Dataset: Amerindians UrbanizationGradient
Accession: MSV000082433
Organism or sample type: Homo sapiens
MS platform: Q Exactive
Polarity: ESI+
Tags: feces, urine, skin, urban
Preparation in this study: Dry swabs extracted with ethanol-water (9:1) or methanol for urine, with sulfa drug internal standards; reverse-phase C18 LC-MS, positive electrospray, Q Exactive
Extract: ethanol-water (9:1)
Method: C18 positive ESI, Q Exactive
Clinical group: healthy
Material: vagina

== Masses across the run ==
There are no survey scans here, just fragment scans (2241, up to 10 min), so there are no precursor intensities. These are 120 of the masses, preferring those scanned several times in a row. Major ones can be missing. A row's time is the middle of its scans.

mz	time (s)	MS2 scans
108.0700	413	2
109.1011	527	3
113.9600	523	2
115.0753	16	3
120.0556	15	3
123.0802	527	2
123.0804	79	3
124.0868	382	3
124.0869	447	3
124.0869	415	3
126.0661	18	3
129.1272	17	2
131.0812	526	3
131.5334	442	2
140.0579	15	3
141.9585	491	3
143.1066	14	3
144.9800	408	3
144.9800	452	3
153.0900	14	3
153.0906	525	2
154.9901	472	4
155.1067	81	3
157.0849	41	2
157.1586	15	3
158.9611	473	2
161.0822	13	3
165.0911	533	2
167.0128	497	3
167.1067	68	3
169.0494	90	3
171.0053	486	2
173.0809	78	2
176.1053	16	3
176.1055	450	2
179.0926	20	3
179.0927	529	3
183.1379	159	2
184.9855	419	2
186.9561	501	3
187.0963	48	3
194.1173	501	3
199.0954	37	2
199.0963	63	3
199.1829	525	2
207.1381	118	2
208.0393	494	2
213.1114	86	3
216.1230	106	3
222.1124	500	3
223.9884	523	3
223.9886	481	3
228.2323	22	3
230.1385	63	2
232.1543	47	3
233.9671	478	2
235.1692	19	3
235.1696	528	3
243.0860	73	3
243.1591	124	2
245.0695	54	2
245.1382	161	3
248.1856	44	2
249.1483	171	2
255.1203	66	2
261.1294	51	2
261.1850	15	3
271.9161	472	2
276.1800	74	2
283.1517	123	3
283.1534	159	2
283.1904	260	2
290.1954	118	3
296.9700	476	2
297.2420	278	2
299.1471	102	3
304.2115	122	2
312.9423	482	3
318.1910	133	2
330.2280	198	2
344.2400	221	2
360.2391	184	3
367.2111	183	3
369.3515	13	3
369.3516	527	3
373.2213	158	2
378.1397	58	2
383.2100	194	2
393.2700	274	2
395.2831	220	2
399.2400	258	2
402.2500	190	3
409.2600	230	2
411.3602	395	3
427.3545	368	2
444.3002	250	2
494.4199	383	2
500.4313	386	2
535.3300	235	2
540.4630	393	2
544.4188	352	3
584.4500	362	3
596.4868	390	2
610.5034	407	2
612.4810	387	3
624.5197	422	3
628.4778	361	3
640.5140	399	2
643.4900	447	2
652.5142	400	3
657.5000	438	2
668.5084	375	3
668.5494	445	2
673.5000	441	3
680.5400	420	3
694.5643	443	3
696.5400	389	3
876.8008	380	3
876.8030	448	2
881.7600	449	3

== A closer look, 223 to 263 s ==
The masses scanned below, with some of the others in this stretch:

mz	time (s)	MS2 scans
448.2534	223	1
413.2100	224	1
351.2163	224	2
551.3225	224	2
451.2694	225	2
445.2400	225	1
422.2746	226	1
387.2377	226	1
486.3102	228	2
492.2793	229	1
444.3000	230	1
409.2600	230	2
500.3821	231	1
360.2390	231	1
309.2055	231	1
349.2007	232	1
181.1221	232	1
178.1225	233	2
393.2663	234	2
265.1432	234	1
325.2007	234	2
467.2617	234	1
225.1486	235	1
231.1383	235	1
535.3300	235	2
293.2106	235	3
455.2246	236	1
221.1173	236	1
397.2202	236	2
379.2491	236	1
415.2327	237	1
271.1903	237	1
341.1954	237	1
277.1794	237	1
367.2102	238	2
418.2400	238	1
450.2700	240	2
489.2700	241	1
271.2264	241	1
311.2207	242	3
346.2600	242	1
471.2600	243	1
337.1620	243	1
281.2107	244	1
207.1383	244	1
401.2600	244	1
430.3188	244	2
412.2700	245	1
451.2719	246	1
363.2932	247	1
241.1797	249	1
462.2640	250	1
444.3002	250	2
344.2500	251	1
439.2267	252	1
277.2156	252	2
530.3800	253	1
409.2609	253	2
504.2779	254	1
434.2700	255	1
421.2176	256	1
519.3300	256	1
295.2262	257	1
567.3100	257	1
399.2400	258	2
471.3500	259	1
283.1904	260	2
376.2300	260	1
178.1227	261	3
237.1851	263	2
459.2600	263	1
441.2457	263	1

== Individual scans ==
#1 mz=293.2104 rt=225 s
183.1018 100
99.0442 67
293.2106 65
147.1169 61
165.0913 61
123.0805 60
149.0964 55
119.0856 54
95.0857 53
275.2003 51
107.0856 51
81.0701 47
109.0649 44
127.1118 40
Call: The ion is C18H29O3+. (p = 1.00).
Fragment ions: m/z 81.0701 C6H9+; m/z 95.0857 C7H11+; m/z 99.0442 C5H7O2+; m/z 107.0856 C8H11+; m/z 109.0649 C7H9O+; m/z 119.0856 C9H11+; m/z 127.1118 C8H15O+; m/z 147.1169 C11H15+; m/z 165.0913 C10H13O2+; m/z 183.1018 C10H15O3+; m/z 275.2003 C18H27O2+; m/z 293.2106 C18H29O3+ precursor

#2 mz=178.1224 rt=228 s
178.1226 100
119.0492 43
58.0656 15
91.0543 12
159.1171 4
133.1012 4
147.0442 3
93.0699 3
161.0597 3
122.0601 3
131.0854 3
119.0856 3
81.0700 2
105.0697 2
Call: The ion is C11H16NO+. (p = 1.00).
Structure candidates for C11H16NO [M]+, most likely first: 0.16 (2-formylphenyl)methyl-trimethylazanium, C[N+](C)(C)Cc1ccccc1C=O; 0.09 trimethyl(phenacyl)azanium, C[N+](C)(C)CC(=O)c1ccccc1; 0.06 (3-formylphenyl)methyl-trimethylazanium, C[N+](C)(C)Cc1cccc(C=O)c1; 0.69 not listed
Fragment ions: m/z 58.0656 C3H8N+; m/z 81.0700 C6H9+; m/z 91.0543 C7H7+; m/z 93.0699 C7H9+; m/z 105.0697 C8H9+; m/z 119.0492 C8H7O+; m/z 119.0856 C9H11+; m/z 122.0601 C7H8NO+; m/z 131.0854 C10H11+; m/z 178.1226 C11H16NO+ precursor

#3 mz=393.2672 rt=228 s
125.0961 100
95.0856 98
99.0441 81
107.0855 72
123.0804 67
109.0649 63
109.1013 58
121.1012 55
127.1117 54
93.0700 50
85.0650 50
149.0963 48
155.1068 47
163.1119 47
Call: Best formula C20H40O5S as [M+H]+; not identified further.
Fragment ions: m/z 85.0650 C5H9O+; m/z 93.0700 C7H9+; m/z 95.0856 C7H11+; m/z 99.0441 C5H7O2+; m/z 107.0855 C8H11+; m/z 109.0649 C7H9O+; m/z 109.1013 C8H13+; m/z 127.1117 C8H15O+; m/z 155.1068 C9H15O2+; m/z 163.1119 C11H15O+

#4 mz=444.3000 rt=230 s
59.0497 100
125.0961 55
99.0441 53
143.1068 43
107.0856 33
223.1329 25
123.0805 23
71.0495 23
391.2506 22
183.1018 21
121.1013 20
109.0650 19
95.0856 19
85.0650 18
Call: By mass alone: 143.1068 C8H15O2+, 109.0650 C7H9O+, 107.0856 C8H11+, 99.0441 C5H7O2+, 95.0856 C7H11+, 85.0650 C5H9O+, 71.0495 C4H7O+, 59.0497 C3H7O+. No formula scored well. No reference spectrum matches.

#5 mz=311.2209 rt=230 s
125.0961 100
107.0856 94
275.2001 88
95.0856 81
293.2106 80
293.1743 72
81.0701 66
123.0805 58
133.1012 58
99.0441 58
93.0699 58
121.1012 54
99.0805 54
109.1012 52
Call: The ion is C18H31O4+. (p = 1.00). Likely class: Fatty Acyls.
Fragment ions: m/z 81.0701 C6H9+; m/z 93.0699 C7H9+; m/z 95.0856 C7H11+; m/z 99.0441 C5H7O2+; m/z 99.0805 C6H11O+; m/z 107.0856 C8H11+; m/z 109.1012 C8H13+; m/z 275.2001 C18H27O2+; m/z 293.2106 C18H29O3+

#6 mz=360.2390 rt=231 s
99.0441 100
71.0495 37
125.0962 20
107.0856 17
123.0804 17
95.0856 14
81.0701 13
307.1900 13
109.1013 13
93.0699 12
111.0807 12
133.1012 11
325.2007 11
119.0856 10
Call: C18H34NO6+; most likely C18H30O6 as [M+NH4]+. No structure assigned. (p = 0.98).
Fragment ions: m/z 71.0495 C4H7O+; m/z 81.0701 C6H9+; m/z 93.0699 C7H9+; m/z 95.0856 C7H11+; m/z 99.0441 C5H7O2+; m/z 107.0856 C8H11+; m/z 109.1013 C8H13+; m/z 111.0807 C7H11O+; m/z 119.0856 C9H11+; m/z 307.1900 C18H27O4+; m/z 325.2007 C18H29O5+

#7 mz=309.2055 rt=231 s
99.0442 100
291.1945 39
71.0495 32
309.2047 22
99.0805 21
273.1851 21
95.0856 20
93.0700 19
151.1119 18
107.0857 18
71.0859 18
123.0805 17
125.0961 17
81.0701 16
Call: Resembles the [M+H-H2O]+ spectrum of FA 18:3;O2 (m/z 293.2111); the precursor differs by +O. That gives C18H29O4+. The scaffold is a hypothesis.
Fragment ions: m/z 71.0495 C4H7O+; m/z 71.0859 C5H11+; m/z 81.0701 C6H9+; m/z 93.0700 C7H9+; m/z 95.0856 C7H11+; m/z 99.0442 C5H7O2+; m/z 99.0805 C6H11O+; m/z 107.0857 C8H11+; m/z 151.1119 C10H15O+; m/z 291.1945 C18H27O3+; m/z 309.2047 C18H29O4+ precursor

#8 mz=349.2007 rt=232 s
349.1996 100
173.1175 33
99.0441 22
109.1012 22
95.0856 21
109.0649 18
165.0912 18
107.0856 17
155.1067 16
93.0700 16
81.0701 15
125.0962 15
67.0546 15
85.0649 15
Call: Tentative composition C20H29O5+. (p = 0.81).
Fragment ions: m/z 67.0546 C5H7+; m/z 81.0701 C6H9+; m/z 85.0649 C5H9O+; m/z 93.0700 C7H9+; m/z 95.0856 C7H11+; m/z 99.0441 C5H7O2+; m/z 107.0856 C8H11+; m/z 109.0649 C7H9O+; m/z 109.1012 C8H13+; m/z 155.1067 C9H15O2+; m/z 165.0912 C10H13O2+; m/z 173.1175 C9H17O3+; m/z 349.1996 C20H29O5+ precursor

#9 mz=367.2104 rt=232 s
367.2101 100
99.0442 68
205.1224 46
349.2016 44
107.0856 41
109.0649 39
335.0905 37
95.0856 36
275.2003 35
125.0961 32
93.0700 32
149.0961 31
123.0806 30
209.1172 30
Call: Tentative composition C20H31O6+. A better scan would help confirm this. (p = 0.81).
Fragment ions: m/z 93.0700 C7H9+; m/z 95.0856 C7H11+; m/z 99.0442 C5H7O2+; m/z 107.0856 C8H11+; m/z 109.0649 C7H9O+; m/z 205.1224 C13H17O2+; m/z 209.1172 C12H17O3+; m/z 275.2003 C18H27O2+; m/z 349.2016 C20H29O5+; m/z 367.2101 C20H31O6+ precursor

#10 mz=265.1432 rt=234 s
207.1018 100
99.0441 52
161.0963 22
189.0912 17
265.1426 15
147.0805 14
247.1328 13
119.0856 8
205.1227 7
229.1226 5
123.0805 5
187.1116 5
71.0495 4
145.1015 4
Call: The ion is C15H21O4+. (p = 1.00).
Fragment ions: m/z 71.0495 C4H7O+; m/z 99.0441 C5H7O2+; m/z 119.0856 C9H11+; m/z 145.1015 C11H13+; m/z 147.0805 C10H11O+; m/z 161.0963 C11H13O+; m/z 187.1116 C13H15O+; m/z 189.0912 C12H13O2+; m/z 205.1227 C13H17O2+; m/z 207.1018 C12H15O3+; m/z 229.1226 C15H17O2+; m/z 247.1328 C15H19O3+; m/z 265.1426 C15H21O4+ precursor

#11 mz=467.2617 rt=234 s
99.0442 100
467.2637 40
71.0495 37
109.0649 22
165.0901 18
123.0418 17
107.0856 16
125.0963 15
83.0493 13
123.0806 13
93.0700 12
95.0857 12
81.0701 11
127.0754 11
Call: Tentative composition C25H39O8+. Another ion of the same compound would help confirm this. (p = 0.65).
Fragment ions: m/z 71.0495 C4H7O+; m/z 81.0701 C6H9+; m/z 83.0493 C5H7O+; m/z 93.0700 C7H9+; m/z 95.0857 C7H11+; m/z 99.0442 C5H7O2+; m/z 107.0856 C8H11+; m/z 109.0649 C7H9O+; m/z 127.0754 C7H11O2+; m/z 467.2637 C25H39O8+ precursor

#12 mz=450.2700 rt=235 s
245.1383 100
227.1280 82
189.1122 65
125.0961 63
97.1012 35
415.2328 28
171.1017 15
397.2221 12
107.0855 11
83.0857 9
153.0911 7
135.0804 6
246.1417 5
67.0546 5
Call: Tentative composition C21H40NO9+.
Fragment ions: m/z 67.0546 C5H7+; m/z 83.0857 C6H11+; m/z 97.1012 C7H13+; m/z 107.0855 C8H11+; m/z 153.0911 C9H13O2+; m/z 171.1017 C9H15O3+; m/z 189.1122 C9H17O4+; m/z 227.1280 C12H19O4+; m/z 245.1383 C12H21O5+; m/z 397.2221 C21H33O7+; m/z 415.2328 C21H35O8+

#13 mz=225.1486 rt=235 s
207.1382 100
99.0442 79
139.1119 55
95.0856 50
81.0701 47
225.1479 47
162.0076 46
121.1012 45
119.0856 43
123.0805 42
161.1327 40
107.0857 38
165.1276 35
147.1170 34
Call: The ion is C13H21O3+. (p = 1.00).
Fragment ions: m/z 81.0701 C6H9+; m/z 95.0856 C7H11+; m/z 99.0442 C5H7O2+; m/z 107.0857 C8H11+; m/z 119.0856 C9H11+; m/z 139.1119 C9H15O+; m/z 147.1170 C11H15+; m/z 161.1327 C12H17+; m/z 165.1276 C11H17O+; m/z 207.1382 C13H19O2+; m/z 225.1479 C13H21O3+ precursor

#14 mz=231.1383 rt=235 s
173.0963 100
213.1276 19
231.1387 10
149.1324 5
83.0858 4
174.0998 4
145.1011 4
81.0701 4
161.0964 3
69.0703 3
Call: The ion is C15H19O2+. (p = 1.00).
Fragment ions: m/z 83.0858 C6H11+; m/z 149.1324 C11H17+; m/z 173.0963 C12H13O+; m/z 213.1276 C15H17O+; m/z 231.1387 C15H19O2+ precursor

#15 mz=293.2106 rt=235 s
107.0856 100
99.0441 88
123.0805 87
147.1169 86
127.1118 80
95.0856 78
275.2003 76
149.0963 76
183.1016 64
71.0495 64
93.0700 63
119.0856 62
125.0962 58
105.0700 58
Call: The ion is C18H29O3+. (p = 1.00).
Fragment ions: m/z 71.0495 C4H7O+; m/z 93.0700 C7H9+; m/z 95.0856 C7H11+; m/z 99.0441 C5H7O2+; m/z 105.0700 C8H9+; m/z 107.0856 C8H11+; m/z 119.0856 C9H11+; m/z 127.1118 C8H15O+; m/z 147.1169 C11H15+; m/z 183.1016 C10H15O3+; m/z 275.2003 C18H27O2+

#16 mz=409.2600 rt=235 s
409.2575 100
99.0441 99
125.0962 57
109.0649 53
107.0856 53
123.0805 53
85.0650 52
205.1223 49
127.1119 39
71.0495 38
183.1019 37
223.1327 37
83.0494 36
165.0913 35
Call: Tentative composition C23H37O6+. The call may need more than this one scan. (p = 0.55).
Fragment ions: m/z 71.0495 C4H7O+; m/z 83.0494 C5H7O+; m/z 85.0650 C5H9O+; m/z 99.0441 C5H7O2+; m/z 107.0856 C8H11+; m/z 109.0649 C7H9O+; m/z 127.1119 C8H15O+; m/z 165.0913 C10H13O2+; m/z 183.1019 C10H15O3+; m/z 205.1223 C13H17O2+; m/z 223.1327 C13H19O3+; m/z 409.2575 C23H37O6+ precursor

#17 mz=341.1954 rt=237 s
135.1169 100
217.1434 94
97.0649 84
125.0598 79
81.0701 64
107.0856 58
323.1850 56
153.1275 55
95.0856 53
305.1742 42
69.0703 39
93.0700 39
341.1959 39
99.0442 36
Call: The ion is C18H29O6+. (p = 0.96).
Fragment ions: m/z 69.0703 C5H9+; m/z 81.0701 C6H9+; m/z 93.0700 C7H9+; m/z 95.0856 C7H11+; m/z 97.0649 C6H9O+; m/z 99.0442 C5H7O2+; m/z 107.0856 C8H11+; m/z 125.0598 C7H9O2+; m/z 135.1169 C10H15+; m/z 153.1275 C10H17O+; m/z 217.1434 C11H21O4+; m/z 305.1742 C18H25O4+; m/z 323.1850 C18H27O5+; m/z 341.1959 C18H29O6+ precursor

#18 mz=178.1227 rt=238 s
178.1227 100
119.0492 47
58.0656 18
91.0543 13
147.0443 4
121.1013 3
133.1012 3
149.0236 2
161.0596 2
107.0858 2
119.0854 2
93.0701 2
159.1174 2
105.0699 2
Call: The ion is C11H16NO+. (p = 1.00).
Structure candidates for C11H16NO [M]+, most likely first: 0.30 (3-formylphenyl)methyl-trimethylazanium, C[N+](C)(C)Cc1cccc(C=O)c1; 0.27 (2-formylphenyl)methyl-trimethylazanium, C[N+](C)(C)Cc1ccccc1C=O; 0.16 trimethyl(phenacyl)azanium, C[N+](C)(C)CC(=O)c1ccccc1; 0.04 (4-formylphenyl)methyl-trimethylazanium, C[N+](C)(C)Cc1ccc(C=O)cc1; 0.23 not listed
Fragment ions: m/z 58.0656 C3H8N+; m/z 91.0543 C7H7+; m/z 107.0858 C8H11+; m/z 119.0492 C8H7O+; m/z 178.1227 C11H16NO+ precursor

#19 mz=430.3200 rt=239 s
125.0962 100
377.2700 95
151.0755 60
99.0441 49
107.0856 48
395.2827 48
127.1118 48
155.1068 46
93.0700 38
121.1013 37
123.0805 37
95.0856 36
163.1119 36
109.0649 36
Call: Precursor loses H2O + NH3 to 395.2827. By mass alone: 163.1119 C11H15O+, 155.1068 C9H15O2+, 127.1118 C8H15O+, 109.0649 C7H9O+, 107.0856 C8H11+, 99.0441 C5H7O2+, 95.0856 C7H11+, 93.0700 C7H9+. No formula scored well. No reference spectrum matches.

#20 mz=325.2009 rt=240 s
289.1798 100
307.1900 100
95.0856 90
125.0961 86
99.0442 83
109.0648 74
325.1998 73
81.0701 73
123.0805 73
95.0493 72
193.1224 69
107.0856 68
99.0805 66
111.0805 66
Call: The ion is C18H29O5+. (p = 0.97).
Fragment ions: m/z 81.0701 C6H9+; m/z 95.0493 C6H7O+; m/z 95.0856 C7H11+; m/z 99.0442 C5H7O2+; m/z 99.0805 C6H11O+; m/z 107.0856 C8H11+; m/z 109.0648 C7H9O+; m/z 111.0805 C7H11O+; m/z 193.1224 C12H17O2+; m/z 289.1798 C18H25O3+; m/z 307.1900 C18H27O4+; m/z 325.1998 C18H29O5+ precursor

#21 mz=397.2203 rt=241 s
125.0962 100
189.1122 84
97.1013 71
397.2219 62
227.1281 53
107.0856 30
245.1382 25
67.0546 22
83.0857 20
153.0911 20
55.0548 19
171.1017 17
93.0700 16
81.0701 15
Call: Tentative composition C19H34NaO7+. Another ion of the same compound would help confirm this. (p = 0.84).
Fragment ions: m/z 55.0548 C4H7+; m/z 67.0546 C5H7+; m/z 81.0701 C6H9+; m/z 83.0857 C6H11+; m/z 93.0700 C7H9+; m/z 97.1013 C7H13+; m/z 107.0856 C8H11+; m/z 153.0911 C9H13O2+; m/z 171.1017 C9H15O3+; m/z 189.1122 C9H17O4+; m/z 227.1281 C12H19O4+; m/z 245.1382 C12H21O5+; m/z 397.2219 C19H34NaO7+ precursor

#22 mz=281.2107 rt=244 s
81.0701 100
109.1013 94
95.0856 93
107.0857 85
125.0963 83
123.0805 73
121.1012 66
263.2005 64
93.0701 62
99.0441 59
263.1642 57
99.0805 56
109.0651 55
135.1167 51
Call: C17H29O3+; most likely C17H28O3 as [M+H]+. No structure assigned. (p = 0.84).
Fragment ions: m/z 81.0701 C6H9+; m/z 93.0701 C7H9+; m/z 95.0856 C7H11+; m/z 99.0441 C5H7O2+; m/z 99.0805 C6H11O+; m/z 107.0857 C8H11+; m/z 109.0651 C7H9O+; m/z 109.1013 C8H13+; m/z 135.1167 C10H15+; m/z 263.2005 C17H27O2+

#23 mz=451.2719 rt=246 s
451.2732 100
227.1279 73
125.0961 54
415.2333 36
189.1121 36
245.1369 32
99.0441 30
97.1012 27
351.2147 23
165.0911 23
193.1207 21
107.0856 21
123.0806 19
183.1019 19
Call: Tentative composition C21H40NO9+.

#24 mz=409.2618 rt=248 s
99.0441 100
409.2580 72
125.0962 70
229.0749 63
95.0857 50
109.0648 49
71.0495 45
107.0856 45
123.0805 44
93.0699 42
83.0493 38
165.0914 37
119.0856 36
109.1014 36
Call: Ranked ion formulas (unconfirmed): C20H41O6S+ 0.87. The first would be C20H40O6S as [M+H]+. Under C20H41O6S+: assigned product ions: 229.0749 C7H17O6S+, 165.0914 C10H13O2+, 119.0856 C9H11+, 109.1014 C8H13+, 109.0648 C7H9O+, 107.0856 C8H11+, 99.0441 C5H7O2+, 95.0857 C7H11+, 93.0699 C7H9+, 83.0493 C5H7O+, 71.0495 C4H7O+. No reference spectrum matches.

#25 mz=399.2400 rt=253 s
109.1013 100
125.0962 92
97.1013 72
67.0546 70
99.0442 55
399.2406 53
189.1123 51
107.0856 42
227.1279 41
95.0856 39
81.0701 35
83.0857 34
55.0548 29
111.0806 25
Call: By mass alone: 111.0806 C7H11O+, 109.1013 C8H13+, 107.0856 C8H11+, 99.0442 C5H7O2+, 97.1013 C7H13+, 95.0856 C7H11+, 83.0857 C6H11+, 81.0701 C6H9+, 67.0546 C5H7+, 55.0548 C4H7+. No formula scored well. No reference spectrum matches. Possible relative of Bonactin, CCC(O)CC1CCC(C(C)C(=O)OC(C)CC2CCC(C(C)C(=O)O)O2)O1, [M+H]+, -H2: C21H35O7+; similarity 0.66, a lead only.

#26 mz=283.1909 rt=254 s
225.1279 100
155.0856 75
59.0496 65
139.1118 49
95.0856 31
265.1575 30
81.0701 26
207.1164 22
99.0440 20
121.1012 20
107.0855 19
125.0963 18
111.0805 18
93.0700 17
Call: C16H27O4+; most likely C16H26O4 as [M+H]+. No structure assigned. (p = 0.77).
Fragment ions: m/z 59.0496 C3H7O+; m/z 81.0701 C6H9+; m/z 93.0700 C7H9+; m/z 95.0856 C7H11+; m/z 99.0440 C5H7O2+; m/z 107.0855 C8H11+; m/z 111.0805 C7H11O+; m/z 139.1118 C9H15O+; m/z 155.0856 C12H11+

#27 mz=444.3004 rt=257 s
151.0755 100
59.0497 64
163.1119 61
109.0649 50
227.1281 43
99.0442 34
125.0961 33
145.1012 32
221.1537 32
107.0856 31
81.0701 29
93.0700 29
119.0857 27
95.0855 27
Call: By mass alone: 163.1119 C11H15O+, 145.1012 C11H13+, 119.0857 C9H11+, 109.0649 C7H9O+, 107.0856 C8H11+, 99.0442 C5H7O2+, 95.0855 C7H11+, 93.0700 C7H9+, 81.0701 C6H9+, 59.0497 C3H7O+. No formula scored well. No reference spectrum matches.

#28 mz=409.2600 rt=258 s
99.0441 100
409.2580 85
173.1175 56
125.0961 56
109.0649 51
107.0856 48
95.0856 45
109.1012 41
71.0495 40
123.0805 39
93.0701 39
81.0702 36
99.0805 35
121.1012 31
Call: Tentative composition C23H37O6+. The call may need more than this one scan. (p = 0.60).
Fragment ions: m/z 71.0495 C4H7O+; m/z 81.0702 C6H9+; m/z 93.0701 C7H9+; m/z 95.0856 C7H11+; m/z 99.0441 C5H7O2+; m/z 99.0805 C6H11O+; m/z 107.0856 C8H11+; m/z 109.0649 C7H9O+; m/z 109.1012 C8H13+; m/z 173.1175 C9H17O3+; m/z 409.2580 C23H37O6+ precursor

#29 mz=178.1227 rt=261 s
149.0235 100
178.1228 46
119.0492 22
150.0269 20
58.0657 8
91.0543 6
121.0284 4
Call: C11H16NO+; most likely C11H16NO as [M]+. No structure assigned. Much of the strong signal is not assigned to this ion.

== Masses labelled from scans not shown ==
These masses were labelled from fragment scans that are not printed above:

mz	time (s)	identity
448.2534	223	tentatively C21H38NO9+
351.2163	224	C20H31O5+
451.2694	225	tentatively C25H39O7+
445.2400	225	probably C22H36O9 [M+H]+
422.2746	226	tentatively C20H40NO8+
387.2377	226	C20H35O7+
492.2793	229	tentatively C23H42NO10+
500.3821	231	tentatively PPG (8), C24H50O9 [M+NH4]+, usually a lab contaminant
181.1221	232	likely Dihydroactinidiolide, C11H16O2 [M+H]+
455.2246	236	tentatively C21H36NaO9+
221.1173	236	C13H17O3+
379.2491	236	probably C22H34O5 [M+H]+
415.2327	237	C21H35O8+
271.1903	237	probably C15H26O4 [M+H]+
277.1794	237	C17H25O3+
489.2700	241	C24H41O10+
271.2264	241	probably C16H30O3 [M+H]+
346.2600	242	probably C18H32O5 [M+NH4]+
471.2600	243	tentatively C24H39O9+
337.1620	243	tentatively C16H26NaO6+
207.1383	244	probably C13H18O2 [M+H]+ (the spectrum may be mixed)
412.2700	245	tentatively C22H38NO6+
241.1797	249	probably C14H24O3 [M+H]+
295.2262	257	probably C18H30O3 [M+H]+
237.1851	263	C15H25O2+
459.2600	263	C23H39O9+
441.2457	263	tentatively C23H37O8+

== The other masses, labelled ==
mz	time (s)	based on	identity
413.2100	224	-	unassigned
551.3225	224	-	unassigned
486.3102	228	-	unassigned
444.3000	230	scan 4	unassigned
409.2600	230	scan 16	tentatively C23H37O6+
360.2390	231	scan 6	probably C18H30O6 [M+NH4]+
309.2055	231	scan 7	C18H29O4+
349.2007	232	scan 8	tentatively C20H29O5+
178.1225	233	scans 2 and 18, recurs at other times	C11H16NO+ (perhaps background, or a peak's tail)
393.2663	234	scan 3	probably C20H40O5S [M+H]+
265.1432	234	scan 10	C15H21O4+
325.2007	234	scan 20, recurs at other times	C18H29O5+ (perhaps background, or a peak's tail)
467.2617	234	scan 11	tentatively C25H39O8+
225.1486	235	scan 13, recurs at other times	C13H21O3+ (perhaps background, or a peak's tail)
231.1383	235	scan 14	C15H19O2+
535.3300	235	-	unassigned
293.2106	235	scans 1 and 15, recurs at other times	C18H29O3+ (perhaps background, or a peak's tail)
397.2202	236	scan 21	tentatively C19H34NaO7+
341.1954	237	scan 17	C18H29O6+
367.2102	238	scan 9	tentatively C20H31O6+
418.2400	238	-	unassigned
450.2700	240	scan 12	tentatively C21H40NO9+
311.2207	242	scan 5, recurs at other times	C18H31O4+ (perhaps background, or a peak's tail)
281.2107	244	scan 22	probably C17H28O3 [M+H]+
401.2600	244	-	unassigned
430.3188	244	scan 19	unassigned
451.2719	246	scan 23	perhaps an isotope peak of C21H40NO9+
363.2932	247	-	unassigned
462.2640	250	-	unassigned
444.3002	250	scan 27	unassigned
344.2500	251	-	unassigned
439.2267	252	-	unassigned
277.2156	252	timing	probably [M+H-H2O]+ of the molecule that gives 295.2262 (C18H30O3)
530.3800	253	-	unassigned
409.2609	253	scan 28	tentatively C23H37O6+
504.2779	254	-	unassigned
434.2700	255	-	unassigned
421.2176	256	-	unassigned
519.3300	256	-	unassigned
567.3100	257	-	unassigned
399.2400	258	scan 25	unassigned
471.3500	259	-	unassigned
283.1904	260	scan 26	probably C16H26O4 [M+H]+
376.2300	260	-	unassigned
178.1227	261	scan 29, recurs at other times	probably C11H16NO [M]+ (the spectrum may be mixed) (perhaps background, or a peak's tail)

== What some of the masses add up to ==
- At 257 s, 2 masses probably come from one molecule, C18H30O3: 295.2262 [M+H]+ and 277.2156 [M+H-H2O]+.